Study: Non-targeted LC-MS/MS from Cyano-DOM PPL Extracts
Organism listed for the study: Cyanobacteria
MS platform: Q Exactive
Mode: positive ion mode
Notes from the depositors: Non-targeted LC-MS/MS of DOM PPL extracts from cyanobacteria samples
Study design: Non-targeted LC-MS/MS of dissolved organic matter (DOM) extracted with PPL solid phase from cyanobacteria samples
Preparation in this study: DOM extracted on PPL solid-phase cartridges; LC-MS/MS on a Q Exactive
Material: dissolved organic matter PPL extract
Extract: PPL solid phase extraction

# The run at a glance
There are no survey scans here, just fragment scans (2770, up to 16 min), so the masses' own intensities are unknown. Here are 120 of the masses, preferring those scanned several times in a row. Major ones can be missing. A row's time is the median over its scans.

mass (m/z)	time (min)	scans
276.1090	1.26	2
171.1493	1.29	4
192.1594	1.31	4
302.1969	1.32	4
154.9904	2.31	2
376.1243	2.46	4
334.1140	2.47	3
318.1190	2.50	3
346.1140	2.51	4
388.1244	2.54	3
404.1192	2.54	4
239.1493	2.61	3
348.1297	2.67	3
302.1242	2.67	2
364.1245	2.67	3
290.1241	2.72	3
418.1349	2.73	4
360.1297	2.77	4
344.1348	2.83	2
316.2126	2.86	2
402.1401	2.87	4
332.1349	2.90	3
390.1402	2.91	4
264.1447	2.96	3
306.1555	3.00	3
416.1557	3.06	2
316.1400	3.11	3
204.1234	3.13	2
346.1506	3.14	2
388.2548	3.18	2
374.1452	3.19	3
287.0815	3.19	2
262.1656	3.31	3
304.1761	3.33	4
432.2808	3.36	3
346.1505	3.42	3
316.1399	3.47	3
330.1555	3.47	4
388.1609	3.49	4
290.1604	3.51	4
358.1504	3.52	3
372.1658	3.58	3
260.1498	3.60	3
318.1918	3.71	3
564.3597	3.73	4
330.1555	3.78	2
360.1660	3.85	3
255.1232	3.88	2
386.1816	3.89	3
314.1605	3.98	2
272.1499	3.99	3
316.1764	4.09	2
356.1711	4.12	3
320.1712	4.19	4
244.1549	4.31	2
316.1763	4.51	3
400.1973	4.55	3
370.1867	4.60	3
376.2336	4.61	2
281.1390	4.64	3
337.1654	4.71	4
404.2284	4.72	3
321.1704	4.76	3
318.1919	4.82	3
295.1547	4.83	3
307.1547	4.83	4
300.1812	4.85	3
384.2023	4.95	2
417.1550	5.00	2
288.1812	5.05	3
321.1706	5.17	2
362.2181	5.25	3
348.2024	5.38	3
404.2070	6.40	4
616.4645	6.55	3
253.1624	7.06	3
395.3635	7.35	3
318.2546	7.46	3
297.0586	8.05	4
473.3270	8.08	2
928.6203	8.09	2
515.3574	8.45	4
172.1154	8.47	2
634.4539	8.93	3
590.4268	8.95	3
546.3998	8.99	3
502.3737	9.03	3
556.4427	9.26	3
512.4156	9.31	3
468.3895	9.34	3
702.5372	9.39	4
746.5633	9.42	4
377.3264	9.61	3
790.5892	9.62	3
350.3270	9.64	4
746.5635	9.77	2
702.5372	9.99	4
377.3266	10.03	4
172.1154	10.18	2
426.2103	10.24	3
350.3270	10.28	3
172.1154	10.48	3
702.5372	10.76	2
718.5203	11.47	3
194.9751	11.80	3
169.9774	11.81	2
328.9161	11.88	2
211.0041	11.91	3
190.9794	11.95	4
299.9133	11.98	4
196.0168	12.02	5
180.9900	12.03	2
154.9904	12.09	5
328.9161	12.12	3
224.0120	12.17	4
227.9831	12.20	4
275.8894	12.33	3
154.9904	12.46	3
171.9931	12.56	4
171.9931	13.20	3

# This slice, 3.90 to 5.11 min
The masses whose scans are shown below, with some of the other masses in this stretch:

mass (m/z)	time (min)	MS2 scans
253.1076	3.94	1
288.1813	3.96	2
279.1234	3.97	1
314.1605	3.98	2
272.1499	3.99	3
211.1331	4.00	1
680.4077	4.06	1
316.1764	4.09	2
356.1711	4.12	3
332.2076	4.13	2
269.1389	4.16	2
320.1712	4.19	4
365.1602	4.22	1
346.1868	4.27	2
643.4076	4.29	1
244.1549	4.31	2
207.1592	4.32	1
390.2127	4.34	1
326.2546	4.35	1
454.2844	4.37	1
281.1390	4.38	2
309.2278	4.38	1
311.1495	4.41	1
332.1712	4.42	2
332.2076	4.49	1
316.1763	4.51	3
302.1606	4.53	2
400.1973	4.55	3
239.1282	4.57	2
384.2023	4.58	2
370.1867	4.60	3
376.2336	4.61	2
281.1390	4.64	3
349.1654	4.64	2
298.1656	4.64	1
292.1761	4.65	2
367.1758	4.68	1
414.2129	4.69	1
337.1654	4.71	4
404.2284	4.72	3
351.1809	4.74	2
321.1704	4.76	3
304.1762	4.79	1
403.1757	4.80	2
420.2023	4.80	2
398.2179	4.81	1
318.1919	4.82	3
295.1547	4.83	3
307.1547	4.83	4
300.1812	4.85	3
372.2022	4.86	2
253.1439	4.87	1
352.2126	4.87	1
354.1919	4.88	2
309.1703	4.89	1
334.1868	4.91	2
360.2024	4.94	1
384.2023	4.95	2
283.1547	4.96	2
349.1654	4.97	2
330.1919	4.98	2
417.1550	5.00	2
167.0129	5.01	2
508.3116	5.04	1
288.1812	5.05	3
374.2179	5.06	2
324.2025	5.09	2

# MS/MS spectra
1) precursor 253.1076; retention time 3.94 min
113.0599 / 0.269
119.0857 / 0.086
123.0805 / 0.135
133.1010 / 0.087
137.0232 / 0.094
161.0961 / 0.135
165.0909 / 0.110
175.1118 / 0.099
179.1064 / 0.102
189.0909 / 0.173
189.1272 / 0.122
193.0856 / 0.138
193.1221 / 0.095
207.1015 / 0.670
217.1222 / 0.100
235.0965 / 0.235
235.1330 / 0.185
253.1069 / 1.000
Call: Composition C13H17O5+; not identified further. Possibly formed in the source.
Peak assignments:
  113.0599 C6H9O2+
  119.0857 C9H11+
  123.0805 C8H11O+
  137.0232 C7H5O3+
  161.0961 C11H13O+ (C2H4O4 lost)
  165.0909 C10H13O2+ (C3H4O3 lost)
  175.1118 C12H15O+ (CH2O4 lost)
  179.1064 C11H15O2+ (C2H2O3 lost)
  189.0909 C12H13O2+ (CH2O2 + H2O lost)
  193.0856 C11H13O3+ (C2H4O2 lost)
  207.1015 C12H15O3+ (CH2O2 lost)
  235.0965 C13H15O4+ (H2O lost)
  253.1069 C13H17O5+ precursor

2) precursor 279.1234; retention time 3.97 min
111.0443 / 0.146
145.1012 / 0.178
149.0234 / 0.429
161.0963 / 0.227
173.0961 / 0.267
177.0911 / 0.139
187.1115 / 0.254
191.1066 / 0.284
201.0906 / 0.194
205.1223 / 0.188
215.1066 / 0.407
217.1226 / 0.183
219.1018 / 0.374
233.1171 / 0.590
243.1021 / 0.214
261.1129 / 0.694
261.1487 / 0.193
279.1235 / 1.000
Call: Composition C15H19O5+; not identified further.
Peak assignments:
  111.0443 C6H7O2+
  145.1012 C11H13+
  149.0234 C8H5O3+
  161.0963 C11H13O+
  173.0961 C12H13O+
  177.0911 C11H13O2+
  187.1115 C13H15O+ (C2H4O4 lost)
  191.1066 C12H15O2+ (C3H4O3 lost)
  201.0906 C13H13O2+ (C2H6O3 lost)
  205.1223 C13H17O2+ (C2H2O3 lost)
  215.1066 C14H15O2+ (CH2O2 + H2O lost)
  217.1226 C14H17O2+ (CH2O3 lost)
  219.1018 C13H15O3+ (C2H4O2 lost)
  233.1171 C14H17O3+ (CH2O2 lost)
  243.1021 C15H15O3+ (2 H2O lost)
  261.1129 C15H17O4+ (H2O lost)
  279.1235 C15H19O5+ precursor

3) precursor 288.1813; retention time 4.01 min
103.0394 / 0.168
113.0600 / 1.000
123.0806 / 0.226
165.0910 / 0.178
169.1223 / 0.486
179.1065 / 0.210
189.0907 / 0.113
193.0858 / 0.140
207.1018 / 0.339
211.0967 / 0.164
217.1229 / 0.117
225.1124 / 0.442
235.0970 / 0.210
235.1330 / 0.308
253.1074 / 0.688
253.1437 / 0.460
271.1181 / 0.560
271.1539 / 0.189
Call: Ion C14H26NO5+, likely [M+NH4]+ of C14H22O5; structure open. A better scan would help confirm this.
Peak assignments:
  103.0394 C4H7O3+
  113.0600 C6H9O2+
  123.0806 C8H11O+
  169.1223 C10H17O2+
  179.1065 C11H15O2+
  189.0907 C12H13O2+
  193.0858 C11H13O3+
  207.1018 C12H15O3+
  211.0967 C11H15O4+
  217.1229 C14H17O2+
  225.1124 C12H17O4+
  235.1330 C14H19O3+ (2 H2O + NH3 lost)
  253.1437 C14H21O4+ (H2O + NH3 lost)
  271.1539 C14H23O5+ (NH3 lost)

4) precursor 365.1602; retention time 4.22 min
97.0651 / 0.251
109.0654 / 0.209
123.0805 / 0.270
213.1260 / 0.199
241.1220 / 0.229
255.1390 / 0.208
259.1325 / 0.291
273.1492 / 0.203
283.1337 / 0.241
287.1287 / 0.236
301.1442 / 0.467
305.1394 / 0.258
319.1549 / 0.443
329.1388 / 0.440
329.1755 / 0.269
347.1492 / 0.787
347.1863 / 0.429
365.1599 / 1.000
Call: Composition C19H25O7+; not identified further.
Peak assignments:
  97.0651 C6H9O+
  109.0654 C7H9O+
  123.0805 C8H11O+
  241.1220 C16H17O2+
  255.1390 C17H19O2+
  259.1325 C16H19O3+
  273.1492 C17H21O3+ (C2H4O4 lost)
  283.1337 C18H19O3+
  287.1287 C17H19O4+ (C2H6O3 lost)
  301.1442 C18H21O4+ (CH2O2 + H2O lost)
  305.1394 C17H21O5+ (C2H4O2 lost)
  319.1549 C18H23O5+ (CH2O2 lost)
  329.1388 C19H21O5+ (2 H2O lost)
  347.1492 C19H23O6+ (H2O lost)
  365.1599 C19H25O7+ precursor

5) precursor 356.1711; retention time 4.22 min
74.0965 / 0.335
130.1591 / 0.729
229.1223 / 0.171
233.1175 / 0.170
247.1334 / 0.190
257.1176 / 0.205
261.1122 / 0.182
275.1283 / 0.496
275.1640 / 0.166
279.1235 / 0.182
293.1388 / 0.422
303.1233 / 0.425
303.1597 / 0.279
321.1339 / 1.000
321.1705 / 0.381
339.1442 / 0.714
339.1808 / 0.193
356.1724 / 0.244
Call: Composition C17H26NO7+; not identified further.
Peak assignments:
  229.1223 C15H17O2+
  233.1175 C14H17O3+
  247.1334 C15H19O3+
  257.1176 C16H17O3+
  261.1122 C15H17O4+
  275.1283 C16H19O4+
  279.1235 C15H19O5+ (C2H7NO2 lost)
  293.1388 C16H21O5+ (CH5NO2 lost)
  303.1233 C17H19O5+ (2 H2O + NH3 lost)
  321.1339 C17H21O6+ (H2O + NH3 lost)
  339.1442 C17H23O7+ (NH3 lost)
  356.1724 C17H26NO7+ precursor

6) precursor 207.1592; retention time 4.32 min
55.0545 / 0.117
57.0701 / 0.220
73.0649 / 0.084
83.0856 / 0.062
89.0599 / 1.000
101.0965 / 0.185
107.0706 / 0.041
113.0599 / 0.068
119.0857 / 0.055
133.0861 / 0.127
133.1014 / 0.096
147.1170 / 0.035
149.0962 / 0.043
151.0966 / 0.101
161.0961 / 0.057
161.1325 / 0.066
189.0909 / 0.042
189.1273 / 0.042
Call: Composition C10H23O4+; not identified further. Likely class: Organooxygen compounds.
Peak assignments:
  55.0545 C4H7+
  57.0701 C4H9+
  73.0649 C4H9O+
  83.0856 C6H11+
  89.0599 C4H9O2+
  101.0965 C6H13O+
  107.0706 C4H11O3+
  113.0599 C6H9O2+
  119.0857 C9H11+
  151.0966 C6H15O4+ (C4H8 lost)

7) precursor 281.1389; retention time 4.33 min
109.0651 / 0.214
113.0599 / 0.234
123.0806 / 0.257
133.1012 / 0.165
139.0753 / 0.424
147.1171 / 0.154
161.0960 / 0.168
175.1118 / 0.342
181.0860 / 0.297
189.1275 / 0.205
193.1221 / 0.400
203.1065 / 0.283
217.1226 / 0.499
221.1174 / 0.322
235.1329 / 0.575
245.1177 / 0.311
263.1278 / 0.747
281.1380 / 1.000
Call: Level 3: related to the [M+H]+ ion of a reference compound, CC1C(=O)OC2C3=C(CO)C(=O)C=CC3(C)CCC12, with +H2O (+18.0106 Da). (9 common, 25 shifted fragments) Ion formula C15H21O5+. The scaffold is a hypothesis.
Peak assignments:
  109.0651 C7H9O+
  113.0599 C6H9O2+
  123.0806 C8H11O+
  139.0753 C8H11O2+
  147.1171 C11H15+
  161.0960 C11H13O+
  175.1118 C12H15O+
  189.1275 C13H17O+ (C2H4O4 lost)
  193.1221 C12H17O2+ (C3H4O3 lost)
  203.1065 C13H15O2+ (C2H6O3 lost)
  217.1226 C14H17O2+ (CH2O2 + H2O lost)
  221.1174 C13H17O3+ (C2H4O2 lost)
  235.1329 C14H19O3+ (CH2O2 lost)
  245.1177 C15H17O3+ (2 H2O lost)
  263.1278 C15H19O4+ (H2O lost)
  281.1380 C15H21O5+ precursor

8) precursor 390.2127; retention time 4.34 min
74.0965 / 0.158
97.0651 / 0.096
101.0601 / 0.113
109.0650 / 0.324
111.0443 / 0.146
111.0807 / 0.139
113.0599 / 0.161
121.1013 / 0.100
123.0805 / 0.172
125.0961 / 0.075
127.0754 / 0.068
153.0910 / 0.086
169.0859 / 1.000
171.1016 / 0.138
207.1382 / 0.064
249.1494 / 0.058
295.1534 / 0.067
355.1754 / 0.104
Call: Ion C18H32NO8+, likely [M+NH4]+ of C18H28O8; structure open.
Peak assignments:
  97.0651 C6H9O+
  101.0601 C5H9O2+
  109.0650 C7H9O+
  111.0443 C6H7O2+
  111.0807 C7H11O+
  113.0599 C6H9O2+
  121.1013 C9H13+
  123.0805 C8H11O+
  125.0961 C8H13O+
  127.0754 C7H11O2+
  153.0910 C9H13O2+
  169.0859 C9H13O3+
  171.1016 C9H15O3+
  207.1382 C13H19O2+
  249.1494 C15H21O3+
  295.1534 C16H23O5+
  355.1754 C18H27O7+ (H2O + NH3 lost)

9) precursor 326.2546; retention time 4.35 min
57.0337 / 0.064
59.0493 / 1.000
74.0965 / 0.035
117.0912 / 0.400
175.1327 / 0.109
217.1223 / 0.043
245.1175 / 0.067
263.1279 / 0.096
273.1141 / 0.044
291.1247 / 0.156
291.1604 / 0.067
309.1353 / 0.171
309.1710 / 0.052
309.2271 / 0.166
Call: [M+NH4]+ of C15H32O6; probably PPG (5), CC(O)COC(C)COC(C)COC(C)COC(C)CO or a near isomer. Likely class: Organooxygen compounds.
Peak assignments:
  57.0337 C3H5O+
  59.0493 C3H7O+
  117.0912 C6H13O2+
  175.1327 C9H19O3+
  309.2271 C15H33O6+ (NH3 lost)
Structure candidates for C15H32O6 [M+NH4]+, most likely first:
  42% PPG (5), CC(O)COC(C)COC(C)COC(C)COC(C)CO
  7% OCCCOCCCOCCCOCCCOCCCO
  5% CC(O)COC(C)COCC(C)OCC(C)OCC(C)O
  4% CC(O)COCC(C)OC(C)COCC(C)OC(C)CO
  42% none of these

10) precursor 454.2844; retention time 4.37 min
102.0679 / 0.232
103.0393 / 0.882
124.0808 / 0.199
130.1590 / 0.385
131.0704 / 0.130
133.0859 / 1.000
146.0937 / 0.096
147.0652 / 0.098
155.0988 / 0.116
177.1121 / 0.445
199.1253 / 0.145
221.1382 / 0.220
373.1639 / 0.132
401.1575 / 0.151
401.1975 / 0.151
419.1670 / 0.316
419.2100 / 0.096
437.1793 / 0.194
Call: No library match. No formula scored well. By mass alone: 130.1590 C8H20N+, 103.0393 C4H7O3+.

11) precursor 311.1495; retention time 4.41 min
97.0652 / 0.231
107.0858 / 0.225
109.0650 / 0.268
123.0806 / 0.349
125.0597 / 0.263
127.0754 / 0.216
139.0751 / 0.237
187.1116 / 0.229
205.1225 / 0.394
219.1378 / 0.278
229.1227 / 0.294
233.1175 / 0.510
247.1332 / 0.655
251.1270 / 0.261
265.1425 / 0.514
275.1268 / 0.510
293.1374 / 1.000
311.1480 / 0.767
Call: Composition C16H23O6+; not identified further.
Peak assignments:
  97.0652 C6H9O+
  107.0858 C8H11+
  109.0650 C7H9O+
  123.0806 C8H11O+
  125.0597 C7H9O2+
  127.0754 C7H11O2+
  139.0751 C8H11O2+
  187.1116 C13H15O+
  205.1225 C13H17O2+
  219.1378 C14H19O2+ (C2H4O4 lost)
  229.1227 C15H17O2+
  233.1175 C14H17O3+ (C2H6O3 lost)
  247.1332 C15H19O3+ (CH2O2 + H2O lost)
  251.1270 C14H19O4+ (C2H4O2 lost)
  265.1425 C15H21O4+ (CH2O2 lost)
  275.1268 C16H19O4+ (2 H2O lost)
  293.1374 C16H21O5+ (H2O lost)
  311.1480 C16H23O6+ precursor

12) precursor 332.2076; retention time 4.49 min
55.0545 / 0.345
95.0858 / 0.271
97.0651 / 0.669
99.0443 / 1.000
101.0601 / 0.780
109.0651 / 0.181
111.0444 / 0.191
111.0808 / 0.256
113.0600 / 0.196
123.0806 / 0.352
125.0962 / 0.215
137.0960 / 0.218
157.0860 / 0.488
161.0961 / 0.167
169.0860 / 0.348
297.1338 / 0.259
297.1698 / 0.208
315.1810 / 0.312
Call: Composition C16H30NO6+; not identified further.
Peak assignments:
  55.0545 C4H7+
  95.0858 C7H11+
  97.0651 C6H9O+
  99.0443 C5H7O2+
  101.0601 C5H9O2+
  109.0651 C7H9O+
  111.0444 C6H7O2+
  111.0808 C7H11O+
  113.0600 C6H9O2+
  123.0806 C8H11O+
  125.0962 C8H13O+
  137.0960 C9H13O+
  157.0860 C8H13O3+
  161.0961 C11H13O+
  169.0860 C9H13O3+
  297.1698 C16H25O5+ (H2O + NH3 lost)
  315.1810 C16H27O6+ (NH3 lost)

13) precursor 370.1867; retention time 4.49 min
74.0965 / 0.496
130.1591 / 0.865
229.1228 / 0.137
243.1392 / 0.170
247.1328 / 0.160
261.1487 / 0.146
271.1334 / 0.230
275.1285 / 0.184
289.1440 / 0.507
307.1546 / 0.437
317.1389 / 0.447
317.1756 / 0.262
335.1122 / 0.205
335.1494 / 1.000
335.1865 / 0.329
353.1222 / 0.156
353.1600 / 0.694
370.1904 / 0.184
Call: Composition C18H28NO7+; not identified further.
Peak assignments:
  229.1228 C15H17O2+
  243.1392 C16H19O2+
  247.1328 C15H19O3+
  261.1487 C16H21O3+
  271.1334 C17H19O3+
  275.1285 C16H19O4+
  289.1440 C17H21O4+
  307.1546 C17H23O5+ (CH5NO2 lost)
  317.1389 C18H21O5+ (2 H2O + NH3 lost)
  335.1494 C18H23O6+ (H2O + NH3 lost)
  353.1600 C18H25O7+ (NH3 lost)
  370.1904 C18H28NO7+ precursor

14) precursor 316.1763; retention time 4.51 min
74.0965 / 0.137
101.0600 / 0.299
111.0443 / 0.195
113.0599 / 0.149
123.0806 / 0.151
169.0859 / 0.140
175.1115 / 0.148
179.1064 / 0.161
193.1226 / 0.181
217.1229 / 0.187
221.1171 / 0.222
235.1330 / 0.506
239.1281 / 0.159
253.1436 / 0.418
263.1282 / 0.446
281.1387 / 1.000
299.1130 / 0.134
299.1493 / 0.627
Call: Composition C15H26NO6+; not identified further.
Peak assignments:
  101.0600 C5H9O2+
  111.0443 C6H7O2+
  113.0599 C6H9O2+
  123.0806 C8H11O+
  169.0859 C9H13O3+
  175.1115 C12H15O+
  179.1064 C11H15O2+
  193.1226 C12H17O2+
  217.1229 C14H17O2+
  221.1171 C13H17O3+
  235.1330 C14H19O3+
  239.1281 C13H19O4+ (C2H7NO2 lost)
  253.1436 C14H21O4+ (CH5NO2 lost)
  263.1282 C15H19O4+ (2 H2O + NH3 lost)
  281.1387 C15H21O5+ (H2O + NH3 lost)
  299.1493 C15H23O6+ (NH3 lost)

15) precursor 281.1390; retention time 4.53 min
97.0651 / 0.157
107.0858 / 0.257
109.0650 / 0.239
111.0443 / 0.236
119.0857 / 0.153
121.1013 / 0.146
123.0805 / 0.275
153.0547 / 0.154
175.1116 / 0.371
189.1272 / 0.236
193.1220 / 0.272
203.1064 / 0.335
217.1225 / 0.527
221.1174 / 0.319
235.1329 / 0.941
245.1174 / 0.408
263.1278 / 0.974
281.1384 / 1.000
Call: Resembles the [M+H]+ spectrum of a known compound (CC(C(=O)O)=C1CCC2(C)CCC(O)C(C)C2C1=O, m/z 267.1591); the precursor differs by +O -H2. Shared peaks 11, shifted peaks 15. That gives C15H20O5 ([M+H]+). The formula is firmer than the structure.
Peak assignments:
  97.0651 C6H9O+
  107.0858 C8H11+
  109.0650 C7H9O+
  111.0443 C6H7O2+
  119.0857 C9H11+
  121.1013 C9H13+
  123.0805 C8H11O+
  175.1116 C12H15O+
  189.1272 C13H17O+ (C2H4O4 lost)
  203.1064 C13H15O2+ (C2H6O3 lost)
  217.1225 C14H17O2+ (CH2O2 + H2O lost)
  221.1174 C13H17O3+ (C2H4O2 lost)
  235.1329 C14H19O3+ (CH2O2 lost)
  245.1174 C15H17O3+ (2 H2O lost)
  263.1278 C15H19O4+ (H2O lost)
  281.1384 C15H21O5+ precursor

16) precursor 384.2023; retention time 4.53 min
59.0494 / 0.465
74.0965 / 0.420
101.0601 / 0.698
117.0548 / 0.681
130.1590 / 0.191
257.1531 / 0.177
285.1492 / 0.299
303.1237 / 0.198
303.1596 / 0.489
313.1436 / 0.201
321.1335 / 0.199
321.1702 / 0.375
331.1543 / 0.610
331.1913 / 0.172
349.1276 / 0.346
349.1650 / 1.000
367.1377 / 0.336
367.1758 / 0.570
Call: Composition C19H30NO7+; not identified further.
Peak assignments:
  59.0494 C3H7O+
  101.0601 C5H9O2+
  117.0548 C5H9O3+
  257.1531 C17H21O2+
  285.1492 C18H21O3+
  303.1237 C17H19O5+
  303.1596 C18H23O4+
  313.1436 C19H21O4+
  321.1335 C17H21O6+
  321.1702 C18H25O5+ (CH5NO2 lost)
  331.1543 C19H23O5+ (2 H2O + NH3 lost)
  349.1650 C19H25O6+ (H2O + NH3 lost)
  367.1758 C19H27O7+ (NH3 lost)

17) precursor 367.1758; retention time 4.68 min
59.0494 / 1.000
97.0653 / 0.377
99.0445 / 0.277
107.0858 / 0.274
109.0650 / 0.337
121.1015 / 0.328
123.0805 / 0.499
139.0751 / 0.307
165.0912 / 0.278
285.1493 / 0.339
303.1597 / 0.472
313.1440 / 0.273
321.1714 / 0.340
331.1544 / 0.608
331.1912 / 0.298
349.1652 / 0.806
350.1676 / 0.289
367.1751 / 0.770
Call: Composition C19H27O7+; not identified further.
Peak assignments:
  59.0494 C3H7O+
  97.0653 C6H9O+
  99.0445 C5H7O2+
  107.0858 C8H11+
  109.0650 C7H9O+
  121.1015 C9H13+
  123.0805 C8H11O+
  139.0751 C8H11O2+
  165.0912 C10H13O2+
  285.1493 C18H21O3+
  303.1597 C18H23O4+ (CH2O2 + H2O lost)
  313.1440 C19H21O4+ (3 H2O lost)
  321.1714 C18H25O5+ (CH2O2 lost)
  331.1544 C19H23O5+ (2 H2O lost)
  349.1652 C19H25O6+ (H2O lost)
  367.1751 C19H27O7+ precursor

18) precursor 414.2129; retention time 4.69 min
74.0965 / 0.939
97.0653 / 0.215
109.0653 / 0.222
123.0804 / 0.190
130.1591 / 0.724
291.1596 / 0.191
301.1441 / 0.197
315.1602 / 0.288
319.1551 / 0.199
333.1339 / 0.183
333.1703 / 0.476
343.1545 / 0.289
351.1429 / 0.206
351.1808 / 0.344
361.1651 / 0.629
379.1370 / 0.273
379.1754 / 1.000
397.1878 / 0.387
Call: Composition C20H32NO8+; not identified further.
Peak assignments:
  97.0653 C6H9O+
  109.0653 C7H9O+
  123.0804 C8H11O+
  291.1596 C17H23O4+
  301.1441 C18H21O4+
  315.1602 C19H23O4+
  319.1551 C18H23O5+
  333.1339 C18H21O6+
  333.1703 C19H25O5+
  343.1545 C20H23O5+
  351.1429 C18H23O7+
  351.1808 C19H27O6+ (CH5NO2 lost)
  361.1651 C20H25O6+ (2 H2O + NH3 lost)
  379.1754 C20H27O7+ (H2O + NH3 lost)
  397.1878 C20H29O8+ (NH3 lost)

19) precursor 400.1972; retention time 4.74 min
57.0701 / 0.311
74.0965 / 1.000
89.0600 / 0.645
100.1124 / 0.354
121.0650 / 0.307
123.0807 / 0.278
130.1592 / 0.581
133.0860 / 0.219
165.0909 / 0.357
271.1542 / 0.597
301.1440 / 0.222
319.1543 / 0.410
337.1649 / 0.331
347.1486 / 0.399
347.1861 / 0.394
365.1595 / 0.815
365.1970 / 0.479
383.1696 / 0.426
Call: Tentative composition C19H30NO8+.
Peak assignments:
  57.0701 C4H9+
  89.0600 C4H9O2+
  121.0650 C8H9O+
  123.0807 C8H11O+
  165.0909 C10H13O2+
  271.1542 C14H23O5+
  301.1440 C18H21O4+
  319.1543 C18H23O5+
  337.1649 C18H25O6+ (CH5NO2 lost)
  347.1486 C19H23O6+ (2 H2O + NH3 lost)
  365.1595 C19H25O7+ (H2O + NH3 lost)
  383.1696 C19H27O8+ (NH3 lost)

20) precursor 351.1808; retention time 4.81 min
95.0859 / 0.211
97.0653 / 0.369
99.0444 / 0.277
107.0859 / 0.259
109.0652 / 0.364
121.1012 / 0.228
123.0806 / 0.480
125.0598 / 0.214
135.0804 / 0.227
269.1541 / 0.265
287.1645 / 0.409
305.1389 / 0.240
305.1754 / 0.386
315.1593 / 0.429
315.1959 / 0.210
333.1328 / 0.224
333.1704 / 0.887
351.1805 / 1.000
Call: Ion C19H27O6+, likely [M+H]+ of C19H26O6; structure open.
Peak assignments:
  95.0859 C7H11+
  97.0653 C6H9O+
  99.0444 C5H7O2+
  107.0859 C8H11+
  109.0652 C7H9O+
  121.1012 C9H13+
  123.0806 C8H11O+
  125.0598 C7H9O2+
  135.0804 C9H11O+
  269.1541 C18H21O2+
  287.1645 C18H23O3+ (CH2O2 + H2O lost)
  305.1389 C17H21O5+ (C2H6O lost)
  305.1754 C18H25O4+ (CH2O2 lost)
  315.1593 C19H23O4+ (2 H2O lost)
  333.1704 C19H25O5+ (H2O lost)
  351.1805 C19H27O6+ precursor

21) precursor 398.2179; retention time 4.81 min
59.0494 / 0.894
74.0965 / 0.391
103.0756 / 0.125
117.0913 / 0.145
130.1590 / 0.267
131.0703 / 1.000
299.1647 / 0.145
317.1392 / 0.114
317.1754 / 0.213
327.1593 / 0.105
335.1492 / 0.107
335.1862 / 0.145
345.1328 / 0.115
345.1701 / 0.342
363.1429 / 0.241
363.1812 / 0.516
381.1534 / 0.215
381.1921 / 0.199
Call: Composition C20H32NO7+; not identified further.
Peak assignments:
  59.0494 C3H7O+
  103.0756 C5H11O2+
  117.0913 C6H13O2+
  131.0703 C6H11O3+
  299.1647 C19H23O3+
  317.1392 C18H21O5+
  317.1754 C19H25O4+
  327.1593 C20H23O4+
  335.1492 C18H23O6+
  335.1862 C19H27O5+ (CH5NO2 lost)
  345.1701 C20H25O5+ (2 H2O + NH3 lost)
  363.1812 C20H27O6+ (H2O + NH3 lost)
  381.1921 C20H29O7+ (NH3 lost)

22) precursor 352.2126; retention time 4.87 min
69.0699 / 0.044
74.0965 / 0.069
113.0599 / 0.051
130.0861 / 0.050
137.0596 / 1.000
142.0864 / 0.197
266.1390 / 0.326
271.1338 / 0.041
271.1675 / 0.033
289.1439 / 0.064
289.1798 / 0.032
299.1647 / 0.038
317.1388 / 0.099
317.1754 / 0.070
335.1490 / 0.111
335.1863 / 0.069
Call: Composition C19H30NO5+; not identified further.
Peak assignments:
  69.0699 C5H9+
  74.0965 C4H12N+
  113.0599 C6H9O2+
  130.0861 C6H12NO2+
  137.0596 C8H9O2+
  142.0864 C7H12NO2+
  266.1390 C14H20NO4+ (C5H10O lost)
  271.1338 C17H19O3+
  289.1439 C17H21O4+
  317.1754 C19H25O4+ (H2O + NH3 lost)
  335.1863 C19H27O5+ (NH3 lost)

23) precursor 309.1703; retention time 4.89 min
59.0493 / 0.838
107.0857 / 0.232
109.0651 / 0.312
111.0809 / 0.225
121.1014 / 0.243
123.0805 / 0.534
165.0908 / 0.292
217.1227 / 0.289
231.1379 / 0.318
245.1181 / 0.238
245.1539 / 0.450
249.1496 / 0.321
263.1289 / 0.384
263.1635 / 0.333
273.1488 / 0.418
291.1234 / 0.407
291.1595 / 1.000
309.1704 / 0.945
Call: Composition C17H25O5+; not identified further.
Peak assignments:
  59.0493 C3H7O+
  107.0857 C8H11+
  109.0651 C7H9O+
  111.0809 C7H11O+
  121.1014 C9H13+
  123.0805 C8H11O+
  165.0908 C10H13O2+
  217.1227 C14H17O2+ (C3H8O3 lost)
  231.1379 C15H19O2+ (C2H6O3 lost)
  245.1181 C15H17O3+
  245.1539 C16H21O2+ (CH2O2 + H2O lost)
  249.1496 C15H21O3+ (C2H4O2 lost)
  263.1289 C15H19O4+ (C2H6O lost)
  263.1635 C16H23O3+ (CH2O2 lost)
  273.1488 C17H21O3+ (2 H2O lost)
  291.1595 C17H23O4+ (H2O lost)
  309.1704 C17H25O5+ precursor

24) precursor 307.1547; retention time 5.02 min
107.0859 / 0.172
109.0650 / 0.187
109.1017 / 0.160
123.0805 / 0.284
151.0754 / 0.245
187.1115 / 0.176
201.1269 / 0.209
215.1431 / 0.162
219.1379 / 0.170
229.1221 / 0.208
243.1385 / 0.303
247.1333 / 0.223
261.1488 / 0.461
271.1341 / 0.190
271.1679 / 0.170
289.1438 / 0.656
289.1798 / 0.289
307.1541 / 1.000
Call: Composition C17H23O5+; not identified further.
Peak assignments:
  107.0859 C8H11+
  109.0650 C7H9O+
  109.1017 C8H13+
  123.0805 C8H11O+
  151.0754 C9H11O2+
  187.1115 C13H15O+
  201.1269 C14H17O+
  215.1431 C15H19O+ (C2H4O4 lost)
  219.1379 C14H19O2+ (C3H4O3 lost)
  229.1221 C15H17O2+ (C2H6O3 lost)
  243.1385 C16H19O2+ (CH2O2 + H2O lost)
  247.1333 C15H19O3+ (C2H4O2 lost)
  261.1488 C16H21O3+ (CH2O2 lost)
  271.1341 C17H19O3+ (2 H2O lost)
  289.1438 C17H21O4+ (H2O lost)
  307.1541 C17H23O5+ precursor

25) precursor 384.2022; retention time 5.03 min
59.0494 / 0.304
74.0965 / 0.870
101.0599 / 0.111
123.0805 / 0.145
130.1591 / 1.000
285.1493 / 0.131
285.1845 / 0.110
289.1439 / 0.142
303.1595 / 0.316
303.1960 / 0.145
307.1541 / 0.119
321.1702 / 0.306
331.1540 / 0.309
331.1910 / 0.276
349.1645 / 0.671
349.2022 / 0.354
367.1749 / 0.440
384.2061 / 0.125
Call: Composition C19H30NO7+; not identified further.
Peak assignments:
  59.0494 C3H7O+
  101.0599 C5H9O2+
  123.0805 C8H11O+
  285.1493 C18H21O3+
  289.1439 C17H21O4+
  303.1595 C18H23O4+
  307.1541 C17H23O5+ (C2H7NO2 lost)
  321.1702 C18H25O5+ (CH5NO2 lost)
  331.1540 C19H23O5+ (2 H2O + NH3 lost)
  349.1645 C19H25O6+ (H2O + NH3 lost)
  367.1749 C19H27O7+ (NH3 lost)
  384.2061 C19H30NO7+ precursor

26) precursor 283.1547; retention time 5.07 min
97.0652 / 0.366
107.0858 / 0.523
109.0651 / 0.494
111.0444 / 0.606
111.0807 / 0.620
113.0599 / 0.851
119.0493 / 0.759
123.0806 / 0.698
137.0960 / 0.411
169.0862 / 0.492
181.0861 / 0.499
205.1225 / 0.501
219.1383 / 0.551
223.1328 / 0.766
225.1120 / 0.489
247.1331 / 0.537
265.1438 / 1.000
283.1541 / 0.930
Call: Composition C15H23O5+; not identified further.
Peak assignments:
  97.0652 C6H9O+
  107.0858 C8H11+
  109.0651 C7H9O+
  111.0444 C6H7O2+
  111.0807 C7H11O+
  113.0599 C6H9O2+
  119.0493 C8H7O+
  123.0806 C8H11O+
  137.0960 C9H13O+
  169.0862 C9H13O3+
  181.0861 C10H13O3+
  205.1225 C13H17O2+ (C2H6O3 lost)
  219.1383 C14H19O2+ (CH2O2 + H2O lost)
  223.1328 C13H19O3+ (C2H4O2 lost)
  225.1120 C12H17O4+ (C3H6O lost)
  247.1331 C15H19O3+ (2 H2O lost)
  265.1438 C15H21O4+ (H2O lost)
  283.1541 C15H23O5+ precursor

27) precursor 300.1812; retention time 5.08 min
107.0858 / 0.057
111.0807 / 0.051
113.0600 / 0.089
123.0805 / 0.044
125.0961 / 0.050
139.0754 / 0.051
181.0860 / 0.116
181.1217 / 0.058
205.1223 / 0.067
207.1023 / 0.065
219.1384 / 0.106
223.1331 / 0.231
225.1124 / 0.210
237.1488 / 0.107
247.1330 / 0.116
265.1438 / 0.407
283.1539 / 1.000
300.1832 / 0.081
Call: Ion C15H26NO5+, likely [M+NH4]+ of C15H22O5; structure open.
Peak assignments:
  107.0858 C8H11+
  111.0807 C7H11O+
  113.0600 C6H9O2+
  123.0805 C8H11O+
  125.0961 C8H13O+
  139.0754 C8H11O2+
  181.0860 C10H13O3+
  181.1217 C11H17O2+
  205.1223 C13H17O2+
  207.1023 C12H15O3+
  219.1384 C14H19O2+
  223.1331 C13H19O3+ (C2H7NO2 lost)
  225.1124 C12H17O4+ (C3H9NO lost)
  237.1488 C14H21O3+ (CH5NO2 lost)
  247.1330 C15H19O3+ (2 H2O + NH3 lost)
  265.1438 C15H21O4+ (H2O + NH3 lost)
  283.1539 C15H23O5+ (NH3 lost)
  300.1832 C15H26NO5+ precursor

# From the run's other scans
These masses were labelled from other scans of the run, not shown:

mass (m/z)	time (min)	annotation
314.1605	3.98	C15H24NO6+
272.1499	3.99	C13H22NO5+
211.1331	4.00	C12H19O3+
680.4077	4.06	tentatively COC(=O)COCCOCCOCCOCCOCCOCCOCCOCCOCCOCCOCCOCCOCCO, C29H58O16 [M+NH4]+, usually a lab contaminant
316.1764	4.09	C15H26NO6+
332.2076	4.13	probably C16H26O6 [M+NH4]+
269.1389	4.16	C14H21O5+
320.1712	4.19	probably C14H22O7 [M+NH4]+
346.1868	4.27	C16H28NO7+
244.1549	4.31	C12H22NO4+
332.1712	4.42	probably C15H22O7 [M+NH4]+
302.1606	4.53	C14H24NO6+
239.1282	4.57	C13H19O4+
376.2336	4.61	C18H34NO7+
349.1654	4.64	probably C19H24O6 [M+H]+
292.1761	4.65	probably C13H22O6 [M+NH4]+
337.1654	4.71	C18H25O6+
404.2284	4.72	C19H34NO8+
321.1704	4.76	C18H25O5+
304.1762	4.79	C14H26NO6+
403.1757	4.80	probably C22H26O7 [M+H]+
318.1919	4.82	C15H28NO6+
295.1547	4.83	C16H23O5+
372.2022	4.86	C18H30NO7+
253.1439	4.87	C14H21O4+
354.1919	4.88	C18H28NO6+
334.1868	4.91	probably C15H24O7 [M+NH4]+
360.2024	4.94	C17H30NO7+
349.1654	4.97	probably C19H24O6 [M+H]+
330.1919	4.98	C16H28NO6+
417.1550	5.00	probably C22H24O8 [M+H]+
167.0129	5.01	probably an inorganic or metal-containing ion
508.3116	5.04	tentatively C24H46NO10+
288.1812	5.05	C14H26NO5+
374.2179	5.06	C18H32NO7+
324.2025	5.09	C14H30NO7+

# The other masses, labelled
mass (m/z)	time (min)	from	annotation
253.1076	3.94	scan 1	C13H17O5+
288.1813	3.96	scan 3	probably C14H22O5 [M+NH4]+
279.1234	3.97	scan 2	C15H19O5+
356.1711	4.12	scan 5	C17H26NO7+
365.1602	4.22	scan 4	C19H25O7+
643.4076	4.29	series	probably a PEG-type polymer or detergent, one of a series with steps of C2H4O
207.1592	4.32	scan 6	C10H23O4+
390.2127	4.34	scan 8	probably C18H28O8 [M+NH4]+
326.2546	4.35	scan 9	likely PPG (5) or an isomer, C15H32O6 [M+NH4]+, usually a lab contaminant
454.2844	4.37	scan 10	unknown
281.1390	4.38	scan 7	C15H21O5+
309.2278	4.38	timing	probably [M+H]+ of the molecule that gives 326.2546 (likely PPG (5) or an isomer), usually a lab contaminant
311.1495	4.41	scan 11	C16H23O6+
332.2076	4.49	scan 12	C16H30NO6+
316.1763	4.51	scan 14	C15H26NO6+
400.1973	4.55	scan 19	tentatively C19H30NO8+
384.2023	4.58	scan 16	C19H30NO7+
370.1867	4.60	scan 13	C18H28NO7+
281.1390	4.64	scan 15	probably C15H20O5 [M+H]+
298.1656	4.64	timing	probably [M+NH4]+ of the molecule that gives 281.1390 (C15H20O5)
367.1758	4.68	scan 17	C19H27O7+
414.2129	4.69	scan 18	C20H32NO8+
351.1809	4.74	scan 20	probably C19H26O6 [M+H]+
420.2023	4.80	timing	probably [M+NH4]+ of the molecule that gives 403.1757 (C22H26O7)
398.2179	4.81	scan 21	C20H32NO7+
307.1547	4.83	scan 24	C17H23O5+
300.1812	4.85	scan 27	probably C15H22O5 [M+NH4]+
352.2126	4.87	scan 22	C19H30NO5+
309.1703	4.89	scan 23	C17H25O5+
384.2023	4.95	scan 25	C19H30NO7+
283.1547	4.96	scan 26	C15H23O5+

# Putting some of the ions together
- At 4.35 min, 2 masses probably come from one molecule, likely PPG (5) or an isomer (C15H32O6), usually a lab contaminant: 326.2546 [M+NH4]+ and 309.2278 [M+H]+.
- At 4.64 min, 2 masses probably come from one molecule, C15H20O5: 281.1390 [M+H]+ and 298.1656 [M+NH4]+.
- At 4.80 min, 2 masses probably come from one molecule, C22H26O7: 403.1757 [M+H]+ and 420.2023 [M+NH4]+.